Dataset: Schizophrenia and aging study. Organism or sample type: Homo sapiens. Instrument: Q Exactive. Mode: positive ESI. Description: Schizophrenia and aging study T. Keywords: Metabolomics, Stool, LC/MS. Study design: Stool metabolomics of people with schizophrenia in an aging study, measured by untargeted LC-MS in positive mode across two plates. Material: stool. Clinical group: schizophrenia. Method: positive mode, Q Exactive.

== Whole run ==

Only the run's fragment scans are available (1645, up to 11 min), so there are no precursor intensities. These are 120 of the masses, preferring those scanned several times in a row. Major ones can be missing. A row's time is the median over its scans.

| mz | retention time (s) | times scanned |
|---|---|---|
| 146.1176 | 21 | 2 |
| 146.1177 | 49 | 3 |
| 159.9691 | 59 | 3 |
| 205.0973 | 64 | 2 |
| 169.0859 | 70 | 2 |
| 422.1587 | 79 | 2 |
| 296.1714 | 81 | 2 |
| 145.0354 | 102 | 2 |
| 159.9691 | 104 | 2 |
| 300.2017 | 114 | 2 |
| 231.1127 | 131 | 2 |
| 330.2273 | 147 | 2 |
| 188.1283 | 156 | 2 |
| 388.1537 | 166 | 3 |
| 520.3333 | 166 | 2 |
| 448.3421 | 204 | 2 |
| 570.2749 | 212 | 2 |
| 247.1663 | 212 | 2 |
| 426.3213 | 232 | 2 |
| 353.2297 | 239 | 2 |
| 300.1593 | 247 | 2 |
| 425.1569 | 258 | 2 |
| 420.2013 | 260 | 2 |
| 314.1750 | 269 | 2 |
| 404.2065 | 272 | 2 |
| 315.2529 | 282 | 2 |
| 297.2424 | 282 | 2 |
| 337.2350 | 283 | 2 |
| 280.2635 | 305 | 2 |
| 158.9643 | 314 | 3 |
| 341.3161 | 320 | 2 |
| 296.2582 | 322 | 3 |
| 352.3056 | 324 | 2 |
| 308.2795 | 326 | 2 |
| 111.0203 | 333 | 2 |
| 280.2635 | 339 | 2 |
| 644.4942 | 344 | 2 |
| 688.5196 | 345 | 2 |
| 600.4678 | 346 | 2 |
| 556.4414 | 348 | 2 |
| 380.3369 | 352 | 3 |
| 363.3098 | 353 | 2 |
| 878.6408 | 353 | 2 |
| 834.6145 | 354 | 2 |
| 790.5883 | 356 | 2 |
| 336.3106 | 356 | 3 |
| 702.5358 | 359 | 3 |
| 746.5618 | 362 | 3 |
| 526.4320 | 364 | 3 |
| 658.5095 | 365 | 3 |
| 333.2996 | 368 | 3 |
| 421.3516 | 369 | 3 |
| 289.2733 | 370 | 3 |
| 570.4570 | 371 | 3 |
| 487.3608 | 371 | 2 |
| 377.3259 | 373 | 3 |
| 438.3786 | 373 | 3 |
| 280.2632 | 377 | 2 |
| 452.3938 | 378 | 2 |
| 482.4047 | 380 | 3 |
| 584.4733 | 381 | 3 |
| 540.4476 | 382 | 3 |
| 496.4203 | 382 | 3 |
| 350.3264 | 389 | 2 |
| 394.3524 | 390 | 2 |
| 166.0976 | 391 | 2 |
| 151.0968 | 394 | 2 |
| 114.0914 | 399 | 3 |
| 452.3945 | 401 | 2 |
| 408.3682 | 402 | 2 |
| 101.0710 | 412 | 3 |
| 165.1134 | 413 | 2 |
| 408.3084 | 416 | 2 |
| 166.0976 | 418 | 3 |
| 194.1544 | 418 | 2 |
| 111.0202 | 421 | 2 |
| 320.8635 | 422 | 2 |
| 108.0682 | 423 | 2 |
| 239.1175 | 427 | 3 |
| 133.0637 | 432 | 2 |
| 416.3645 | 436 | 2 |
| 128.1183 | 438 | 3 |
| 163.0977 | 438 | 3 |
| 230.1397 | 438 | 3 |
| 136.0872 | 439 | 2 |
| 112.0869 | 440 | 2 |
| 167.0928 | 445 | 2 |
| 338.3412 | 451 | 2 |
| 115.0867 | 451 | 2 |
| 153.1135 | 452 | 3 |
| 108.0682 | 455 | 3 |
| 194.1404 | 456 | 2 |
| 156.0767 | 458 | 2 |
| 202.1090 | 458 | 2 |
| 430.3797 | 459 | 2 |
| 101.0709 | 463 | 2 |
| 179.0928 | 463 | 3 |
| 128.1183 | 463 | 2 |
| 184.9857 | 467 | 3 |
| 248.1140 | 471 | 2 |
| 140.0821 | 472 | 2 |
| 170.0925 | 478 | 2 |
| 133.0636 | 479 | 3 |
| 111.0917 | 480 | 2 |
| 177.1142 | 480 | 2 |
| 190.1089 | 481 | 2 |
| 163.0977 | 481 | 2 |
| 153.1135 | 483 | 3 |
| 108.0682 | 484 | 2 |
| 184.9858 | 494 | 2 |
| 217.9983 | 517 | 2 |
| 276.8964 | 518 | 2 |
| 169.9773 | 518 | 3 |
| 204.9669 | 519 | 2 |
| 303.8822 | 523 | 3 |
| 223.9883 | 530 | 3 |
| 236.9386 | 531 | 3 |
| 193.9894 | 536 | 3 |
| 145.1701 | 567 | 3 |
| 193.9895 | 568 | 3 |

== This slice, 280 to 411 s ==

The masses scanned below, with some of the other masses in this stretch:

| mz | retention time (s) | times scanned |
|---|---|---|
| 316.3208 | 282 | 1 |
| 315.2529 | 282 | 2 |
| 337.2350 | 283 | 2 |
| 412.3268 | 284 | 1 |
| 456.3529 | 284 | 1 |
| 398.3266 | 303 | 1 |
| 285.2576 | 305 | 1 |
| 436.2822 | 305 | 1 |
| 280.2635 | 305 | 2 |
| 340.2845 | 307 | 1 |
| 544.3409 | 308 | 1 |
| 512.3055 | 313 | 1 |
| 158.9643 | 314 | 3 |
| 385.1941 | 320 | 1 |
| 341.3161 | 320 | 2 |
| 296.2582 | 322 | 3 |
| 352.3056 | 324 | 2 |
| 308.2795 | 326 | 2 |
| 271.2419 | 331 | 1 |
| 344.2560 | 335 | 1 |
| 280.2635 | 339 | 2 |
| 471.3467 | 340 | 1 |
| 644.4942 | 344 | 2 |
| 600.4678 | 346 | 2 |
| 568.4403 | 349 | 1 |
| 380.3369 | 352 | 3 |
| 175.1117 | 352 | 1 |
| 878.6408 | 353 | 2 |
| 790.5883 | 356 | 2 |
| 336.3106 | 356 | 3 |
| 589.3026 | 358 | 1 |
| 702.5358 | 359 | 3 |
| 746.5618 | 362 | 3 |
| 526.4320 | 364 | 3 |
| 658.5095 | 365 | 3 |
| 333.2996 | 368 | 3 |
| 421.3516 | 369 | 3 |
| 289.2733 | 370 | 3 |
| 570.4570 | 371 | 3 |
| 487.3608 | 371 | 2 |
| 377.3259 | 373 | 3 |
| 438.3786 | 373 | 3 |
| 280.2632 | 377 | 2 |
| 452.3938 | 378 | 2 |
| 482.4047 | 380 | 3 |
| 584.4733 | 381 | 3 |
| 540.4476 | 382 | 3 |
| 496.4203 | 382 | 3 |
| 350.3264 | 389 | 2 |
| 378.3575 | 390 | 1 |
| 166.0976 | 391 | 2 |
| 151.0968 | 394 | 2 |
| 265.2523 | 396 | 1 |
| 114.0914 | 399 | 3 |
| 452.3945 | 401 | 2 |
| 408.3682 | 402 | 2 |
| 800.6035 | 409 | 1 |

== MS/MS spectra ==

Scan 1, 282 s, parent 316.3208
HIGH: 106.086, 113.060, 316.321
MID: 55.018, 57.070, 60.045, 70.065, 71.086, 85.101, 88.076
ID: Ion formula C19H42NO2+; adduct and structure open.
Annotated peaks: m/z 316.321 precursor; m/z 85.101 C6H13+; m/z 71.086 C5H11+; m/z 57.070 C4H9+; m/z 55.018 C3H3O+

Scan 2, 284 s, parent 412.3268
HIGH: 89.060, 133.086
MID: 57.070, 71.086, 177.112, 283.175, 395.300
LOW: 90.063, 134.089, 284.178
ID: Ion C20H46NO7+, likely [M+NH4]+ of C20H42O7; structure open. Class: Organooxygen compounds.
Structure candidates for C20H42O7 [M+NH4]+, most likely first: CCCCCCCCOCCOCCOCCOCCOCCOCCO, p=47%; CCCCC(CC)COCCOCCOCCOCCOCCOCCO, p=4%; not listed, p=49%
Annotated peaks: m/z 395.300 C20H43O7+; m/z 283.175 C12H27O7+; m/z 177.112 C8H17O4+; m/z 133.086 C6H13O3+; m/z 89.060 C4H9O2+; m/z 71.086 C5H11+; m/z 57.070 C4H9+

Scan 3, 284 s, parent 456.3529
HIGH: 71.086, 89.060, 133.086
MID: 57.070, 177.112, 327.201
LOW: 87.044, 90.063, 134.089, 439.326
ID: Ion C22H50NO8+, likely [M+NH4]+ of C22H46O8; structure open.
Structure candidates for C22H46O8 [M+NH4]+, most likely first: CCCCCCCCOCCOCCOCCOCCOCCOCCOCCO, p=47%; CCCCC(CC)COCCOCCOCCOCCOCCOCCOCCO, p=9%; not listed, p=44%
Annotated peaks: m/z 439.326 C22H47O8+; m/z 327.201 C14H31O8+; m/z 177.112 C8H17O4+; m/z 133.086 C6H13O3+; m/z 89.060 C4H9O2+; m/z 71.086 C5H11+; m/z 57.070 C4H9+

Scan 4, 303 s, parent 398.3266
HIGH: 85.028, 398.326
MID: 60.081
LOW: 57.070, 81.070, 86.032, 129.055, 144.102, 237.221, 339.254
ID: Fragments are those of a acylcarnitine. Mass fits CAR 16:1, C23H43NO4, as [M+H]+.
Annotated peaks: m/z 398.326 precursor; m/z 85.028 C4H5O2+; m/z 60.081 C3H10N+

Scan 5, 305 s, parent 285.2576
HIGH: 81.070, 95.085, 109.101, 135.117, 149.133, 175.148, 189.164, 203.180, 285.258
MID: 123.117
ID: Ion formula C21H33+; adduct and structure open. Class: Steroids and steroid derivatives.
Structure candidates, most likely first: pregnanediol, CC(O)C1CCC2C3CCC4CC(O)CCC4(C)C3CCC12C as [M+H-2H2O]+, p=45%; 5alpha-pregnene-3beta-ol, C=CC1CCC2C3CCC4CC(O)CCC4(C)C3CCC12C as [M+H-H2O]+, p=4%; not listed, p=51%
Annotated peaks: m/z 285.258 precursor; m/z 203.180 C15H23+; m/z 189.164 C14H21+; m/z 175.148 C13H19+; m/z 149.133 C11H17+; m/z 135.117 C10H15+; m/z 123.117 C9H15+; m/z 109.101 C8H13+; m/z 95.085 C7H11+; m/z 81.070 C6H9+

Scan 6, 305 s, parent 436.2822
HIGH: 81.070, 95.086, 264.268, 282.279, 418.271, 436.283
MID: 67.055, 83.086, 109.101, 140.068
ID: Elutes with scan 4, and together they fit one molecule, C23H43NO4, as [M+H]+ there and [M+K]+ here. Likely the lipid CAR 16:1 (C23H43NO4, [M+K]+). Another ion of the same compound would help confirm this.
Annotated peaks: m/z 436.283 precursor; m/z 282.279 C18H36NO+; m/z 264.268 C18H34N+; m/z 109.101 C8H13+; m/z 95.086 C7H11+; m/z 83.086 C6H11+; m/z 81.070 C6H9+; m/z 67.055 C5H7+

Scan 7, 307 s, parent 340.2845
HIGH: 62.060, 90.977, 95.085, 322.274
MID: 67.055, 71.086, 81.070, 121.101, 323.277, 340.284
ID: Ion C20H38NO3+, likely [M+H]+ of C20H37NO3; structure open. Class: Organonitrogen compounds.
Annotated peaks: m/z 340.284 precursor; m/z 322.274 C20H36NO2+; m/z 121.101 C9H13+; m/z 95.085 C7H11+; m/z 81.070 C6H9+; m/z 71.086 C5H11+; m/z 67.055 C5H7+; m/z 62.060 C2H8NO+

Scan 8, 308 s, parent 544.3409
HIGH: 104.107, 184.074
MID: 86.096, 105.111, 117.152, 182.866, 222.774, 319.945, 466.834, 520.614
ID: lysophosphatidylcholine; LPC 20:4; C28H50NO7P; [M+H]+.
Annotated peaks: m/z 184.074 C5H15NO4P+; m/z 104.107 C5H14NO+; m/z 86.096 C5H12N+

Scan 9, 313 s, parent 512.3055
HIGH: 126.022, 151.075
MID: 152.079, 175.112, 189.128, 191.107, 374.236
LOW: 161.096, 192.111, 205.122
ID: Ion C27H46NO6S+, likely [M+H]+ of C27H45NO6S; structure open.
Structure candidates for C27H45NO6S [M+H]+, most likely first: Cc1c(O)cc2c(c1C)OC(C)(CCCC(C)CCCC(C)CCC(=O)NCCS(=O)(=O)O)CC2 (in silico), p=17%; not listed, p=83%
Annotated peaks: m/z 374.236 C19H36NO4S+; m/z 191.107 C12H15O2+; m/z 189.128 C13H17O+; m/z 175.112 C12H15O+; m/z 151.075 C9H11O2+; m/z 126.022 C2H8NO3S+

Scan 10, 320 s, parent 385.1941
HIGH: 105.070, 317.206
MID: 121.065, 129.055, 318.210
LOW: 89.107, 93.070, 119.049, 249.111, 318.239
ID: By mass alone: 129.055 C6H9O3+, 121.065 C8H9O+, 105.070 C8H9+.

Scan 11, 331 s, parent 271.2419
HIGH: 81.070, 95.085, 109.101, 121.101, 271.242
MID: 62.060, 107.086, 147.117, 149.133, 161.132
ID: Ion formula C20H31+; adduct and structure open.
Annotated peaks: m/z 271.242 precursor; m/z 161.132 C12H17+; m/z 149.133 C11H17+; m/z 147.117 C11H15+; m/z 121.101 C9H13+; m/z 109.101 C8H13+; m/z 107.086 C8H11+; m/z 95.085 C7H11+; m/z 81.070 C6H9+

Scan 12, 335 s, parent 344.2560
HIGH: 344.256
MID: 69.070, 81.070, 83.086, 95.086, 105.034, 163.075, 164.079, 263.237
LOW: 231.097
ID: A weak lead: NAE 18:3, C20H35NO2, [M+Na]+. Another ion of the same compound would help confirm this.
Annotated peaks: m/z 344.256 precursor; m/z 263.237 C18H31O+; m/z 163.075 C10H11O2+; m/z 105.034 C7H5O+; m/z 95.086 C7H11+; m/z 83.086 C6H11+; m/z 81.070 C6H9+; m/z 69.070 C5H9+

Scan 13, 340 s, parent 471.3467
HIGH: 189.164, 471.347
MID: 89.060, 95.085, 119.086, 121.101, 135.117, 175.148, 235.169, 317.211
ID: Tentative: enoxolone (C30H46O4, [M+H]+), CC1(C(=O)O)CCC2(C)CCC3(C)C(=CC(=O)C4C5(C)CCC(O)C(C)(C)C5CCC43C)C2C1, or a close isomer. Could also be CC1(C(=O)O)CCC2(C)CCC3(C)C(=C2C1)CC(=O)C1C2(C)CCC(O)C(C)(C)C2CCC13C.
Annotated peaks: m/z 471.347 precursor; m/z 317.211 C20H29O3+; m/z 235.169 C15H23O2+; m/z 189.164 C14H21+; m/z 175.148 C13H19+; m/z 135.117 C10H15+; m/z 121.101 C9H13+; m/z 119.086 C9H11+; m/z 95.085 C7H11+

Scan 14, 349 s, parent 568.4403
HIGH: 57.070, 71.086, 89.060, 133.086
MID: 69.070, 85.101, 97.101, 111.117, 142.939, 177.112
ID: Ion formula probably C29H62NO9+.
Annotated peaks: m/z 177.112 C8H17O4+; m/z 133.086 C6H13O3+; m/z 111.117 C8H15+; m/z 97.101 C7H13+; m/z 89.060 C4H9O2+; m/z 85.101 C6H13+; m/z 71.086 C5H11+; m/z 69.070 C5H9+; m/z 57.070 C4H9+

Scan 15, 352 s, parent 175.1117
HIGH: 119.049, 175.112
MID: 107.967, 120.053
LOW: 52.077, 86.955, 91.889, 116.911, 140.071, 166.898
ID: Ion formula C12H15O+; adduct and structure open.
Annotated peaks: m/z 175.112 precursor; m/z 119.049 C8H7O+

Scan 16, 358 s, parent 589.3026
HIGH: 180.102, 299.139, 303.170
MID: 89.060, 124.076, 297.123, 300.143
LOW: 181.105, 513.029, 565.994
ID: Tentatively C=CC1=C(C)C(Cc2[nH]c(Cc3[nH]c(C=C4NC(=O)C(C)=C4CC)c(C)c3CCC(=O)O)c(CCC(=O)O)c2C)NC1=O or a related isomer (C33H40N4O6, [M+H]+). Class: Tetrapyrroles and derivatives.
Annotated peaks: m/z 303.170 C17H23N2O3+; m/z 299.139 C17H19N2O3+; m/z 297.123 C17H17N2O3+; m/z 180.102 C10H14NO2+; m/z 124.076 C7H10NO+

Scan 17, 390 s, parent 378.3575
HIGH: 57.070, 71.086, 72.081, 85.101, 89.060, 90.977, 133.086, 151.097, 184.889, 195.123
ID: Ion formula C21H48NO4+; adduct and structure open.
Annotated peaks: m/z 151.097 C6H15O4+; m/z 85.101 C6H13+; m/z 71.086 C5H11+; m/z 57.070 C4H9+

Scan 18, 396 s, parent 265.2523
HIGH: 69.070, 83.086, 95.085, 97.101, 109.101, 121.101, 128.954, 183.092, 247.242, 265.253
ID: Ion C18H33O+, likely [M+H-H2O]+ of C18H34O2; structure open.
Annotated peaks: m/z 265.253 precursor; m/z 247.242 C18H31+; m/z 121.101 C9H13+; m/z 109.101 C8H13+; m/z 97.101 C7H13+; m/z 95.085 C7H11+; m/z 83.086 C6H11+; m/z 69.070 C5H9+

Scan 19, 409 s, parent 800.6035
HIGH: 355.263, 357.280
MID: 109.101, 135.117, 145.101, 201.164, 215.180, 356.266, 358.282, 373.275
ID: Ion formula probably C48H82NO8+.
Structure candidates for C48H78O8 [M+NH4]+, most likely first: CC(CCC(=O)O)C1CCC2C3C(O)CC4CC(OC(=O)CCC(C)C5CCC6C7C(O)CC8CC(O)CCC8(C)C7CC(O)C56C)CCC4(C)C3CCC12C, p=24%; CC(CCC(=O)OC1CCC2(C)C(C1)CC(O)C1C2CC(O)C2(C)C(C(C)CCC(=O)O)CCC12)C1CCC2C3CCC4CC(O)CCC4(C)C3CC(O)C12C, p=16%; CC(CCC(=O)OC1CCC2(C)C(C1)CC(O)C1C2CC(O)C2(C)C(C(C)CCC(=O)O)CCC12)C1CCC2C3C(O)CC4CC(O)CCC4(C)C3CCC12C, p=15%; not listed, p=45%
Annotated peaks: m/z 373.275 C24H37O3+; m/z 357.280 C24H37O2+; m/z 355.263 C24H35O2+; m/z 215.180 C16H23+; m/z 201.164 C15H21+; m/z 145.101 C11H13+; m/z 135.117 C10H15+; m/z 109.101 C8H13+

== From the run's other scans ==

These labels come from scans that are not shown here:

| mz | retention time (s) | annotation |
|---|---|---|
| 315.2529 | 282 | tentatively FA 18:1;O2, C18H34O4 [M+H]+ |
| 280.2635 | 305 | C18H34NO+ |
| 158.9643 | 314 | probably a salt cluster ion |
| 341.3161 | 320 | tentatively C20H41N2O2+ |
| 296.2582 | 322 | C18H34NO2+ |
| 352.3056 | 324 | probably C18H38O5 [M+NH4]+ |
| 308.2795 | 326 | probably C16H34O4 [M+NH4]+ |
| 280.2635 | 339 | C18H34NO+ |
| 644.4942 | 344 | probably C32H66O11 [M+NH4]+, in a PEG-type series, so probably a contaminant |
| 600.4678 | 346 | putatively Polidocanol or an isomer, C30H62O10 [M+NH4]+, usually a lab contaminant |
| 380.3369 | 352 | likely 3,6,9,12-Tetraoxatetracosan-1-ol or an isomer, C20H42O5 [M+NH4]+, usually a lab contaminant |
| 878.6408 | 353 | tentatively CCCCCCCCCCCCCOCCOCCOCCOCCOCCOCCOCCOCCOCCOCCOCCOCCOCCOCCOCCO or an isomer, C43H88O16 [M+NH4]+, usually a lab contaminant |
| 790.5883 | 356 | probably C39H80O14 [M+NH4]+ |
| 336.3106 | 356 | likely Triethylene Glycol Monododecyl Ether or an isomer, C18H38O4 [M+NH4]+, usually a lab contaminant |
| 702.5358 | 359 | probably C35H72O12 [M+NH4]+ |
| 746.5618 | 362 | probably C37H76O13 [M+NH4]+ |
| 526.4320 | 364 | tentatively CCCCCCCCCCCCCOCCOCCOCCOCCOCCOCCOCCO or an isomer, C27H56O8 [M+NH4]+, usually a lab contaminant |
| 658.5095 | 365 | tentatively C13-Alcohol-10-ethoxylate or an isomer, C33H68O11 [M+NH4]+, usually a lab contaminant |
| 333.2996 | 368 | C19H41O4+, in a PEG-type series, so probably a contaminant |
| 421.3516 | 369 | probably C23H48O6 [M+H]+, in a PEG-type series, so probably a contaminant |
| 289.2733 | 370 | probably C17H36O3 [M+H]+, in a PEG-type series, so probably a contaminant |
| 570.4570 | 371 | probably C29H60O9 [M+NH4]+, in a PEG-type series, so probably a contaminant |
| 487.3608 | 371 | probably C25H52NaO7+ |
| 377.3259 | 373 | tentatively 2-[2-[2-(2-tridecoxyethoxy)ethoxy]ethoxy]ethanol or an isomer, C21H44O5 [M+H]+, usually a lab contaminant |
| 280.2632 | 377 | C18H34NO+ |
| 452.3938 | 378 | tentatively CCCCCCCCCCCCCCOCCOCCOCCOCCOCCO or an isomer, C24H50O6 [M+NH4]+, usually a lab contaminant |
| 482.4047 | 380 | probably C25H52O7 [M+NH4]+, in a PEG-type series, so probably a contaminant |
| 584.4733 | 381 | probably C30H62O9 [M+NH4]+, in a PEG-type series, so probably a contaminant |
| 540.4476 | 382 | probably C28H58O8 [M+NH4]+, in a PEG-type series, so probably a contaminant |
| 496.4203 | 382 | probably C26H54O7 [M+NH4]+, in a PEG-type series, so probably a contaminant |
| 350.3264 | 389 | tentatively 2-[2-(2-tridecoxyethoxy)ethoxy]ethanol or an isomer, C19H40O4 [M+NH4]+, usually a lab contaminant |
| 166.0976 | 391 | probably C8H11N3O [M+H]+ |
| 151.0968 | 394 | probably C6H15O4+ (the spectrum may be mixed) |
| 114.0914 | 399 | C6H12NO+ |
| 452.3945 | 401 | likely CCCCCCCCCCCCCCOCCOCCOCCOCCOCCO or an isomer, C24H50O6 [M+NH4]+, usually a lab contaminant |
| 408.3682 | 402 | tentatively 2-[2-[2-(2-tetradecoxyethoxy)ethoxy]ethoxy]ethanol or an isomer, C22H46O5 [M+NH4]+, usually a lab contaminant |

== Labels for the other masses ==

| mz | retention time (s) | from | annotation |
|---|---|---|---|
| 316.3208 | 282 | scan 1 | C19H42NO2+ |
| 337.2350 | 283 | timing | probably [M+Na]+ of the molecule that gives 315.2529 (tentatively FA 18:1;O2) |
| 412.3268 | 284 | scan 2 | probably C20H42O7 [M+NH4]+, in a PEG-type series, so probably a contaminant |
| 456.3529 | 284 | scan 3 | probably C22H46O8 [M+NH4]+, in a PEG-type series, so probably a contaminant |
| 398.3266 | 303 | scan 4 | CAR 16:1, C23H43NO4 [M+H]+ |
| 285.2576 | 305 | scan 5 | C21H33+ |
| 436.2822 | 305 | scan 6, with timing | probably [M+K]+ of the molecule that gives 398.3266 (CAR 16:1) |
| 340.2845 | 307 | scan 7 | probably C20H37NO3 [M+H]+ |
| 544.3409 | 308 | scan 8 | LPC 20:4, C28H50NO7P [M+H]+ |
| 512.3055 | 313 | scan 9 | probably C27H45NO6S [M+H]+ |
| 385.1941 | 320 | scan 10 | unknown |
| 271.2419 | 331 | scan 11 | C20H31+ |
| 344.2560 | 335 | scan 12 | tentatively NAE 18:3, C20H35NO2 [M+Na]+ |
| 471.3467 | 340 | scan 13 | tentatively enoxolone or an isomer, C30H46O4 [M+H]+ |
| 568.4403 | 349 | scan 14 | tentatively C29H62NO9+ |
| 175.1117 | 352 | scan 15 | C12H15O+ |
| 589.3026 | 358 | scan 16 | tentatively C=CC1=C(C)C(Cc2[nH]c(Cc3[nH]c(C=C4NC(=O)C(C)=C4CC)c(C)c3CCC(=O)O)c(CCC(=O)O)c2C)NC1=O or an isomer, C33H40N4O6 [M+H]+ |
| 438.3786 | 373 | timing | probably [M+NH4]+ of the molecule that gives 421.3516 (C23H48O6), in a PEG-type series, so probably a contaminant |
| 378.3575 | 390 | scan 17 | C21H48NO4+ |
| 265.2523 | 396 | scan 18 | probably C18H34O2 [M+H-H2O]+ |
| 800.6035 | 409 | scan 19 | tentatively C48H82NO8+ |

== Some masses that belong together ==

- At 282 s, 2 masses probably come from one molecule, tentatively FA 18:1;O2 (C18H34O4): 315.2529 [M+H]+ and 337.2350 [M+Na]+.
- At 303 s, 2 masses probably come from one molecule, CAR 16:1 (C23H43NO4): 398.3266 [M+H]+ and 436.2822 [M+K]+.
- At 369 s, 2 masses probably come from one molecule, C23H48O6, in a PEG-type series, so probably a contaminant: 421.3516 [M+H]+ and 438.3786 [M+NH4]+.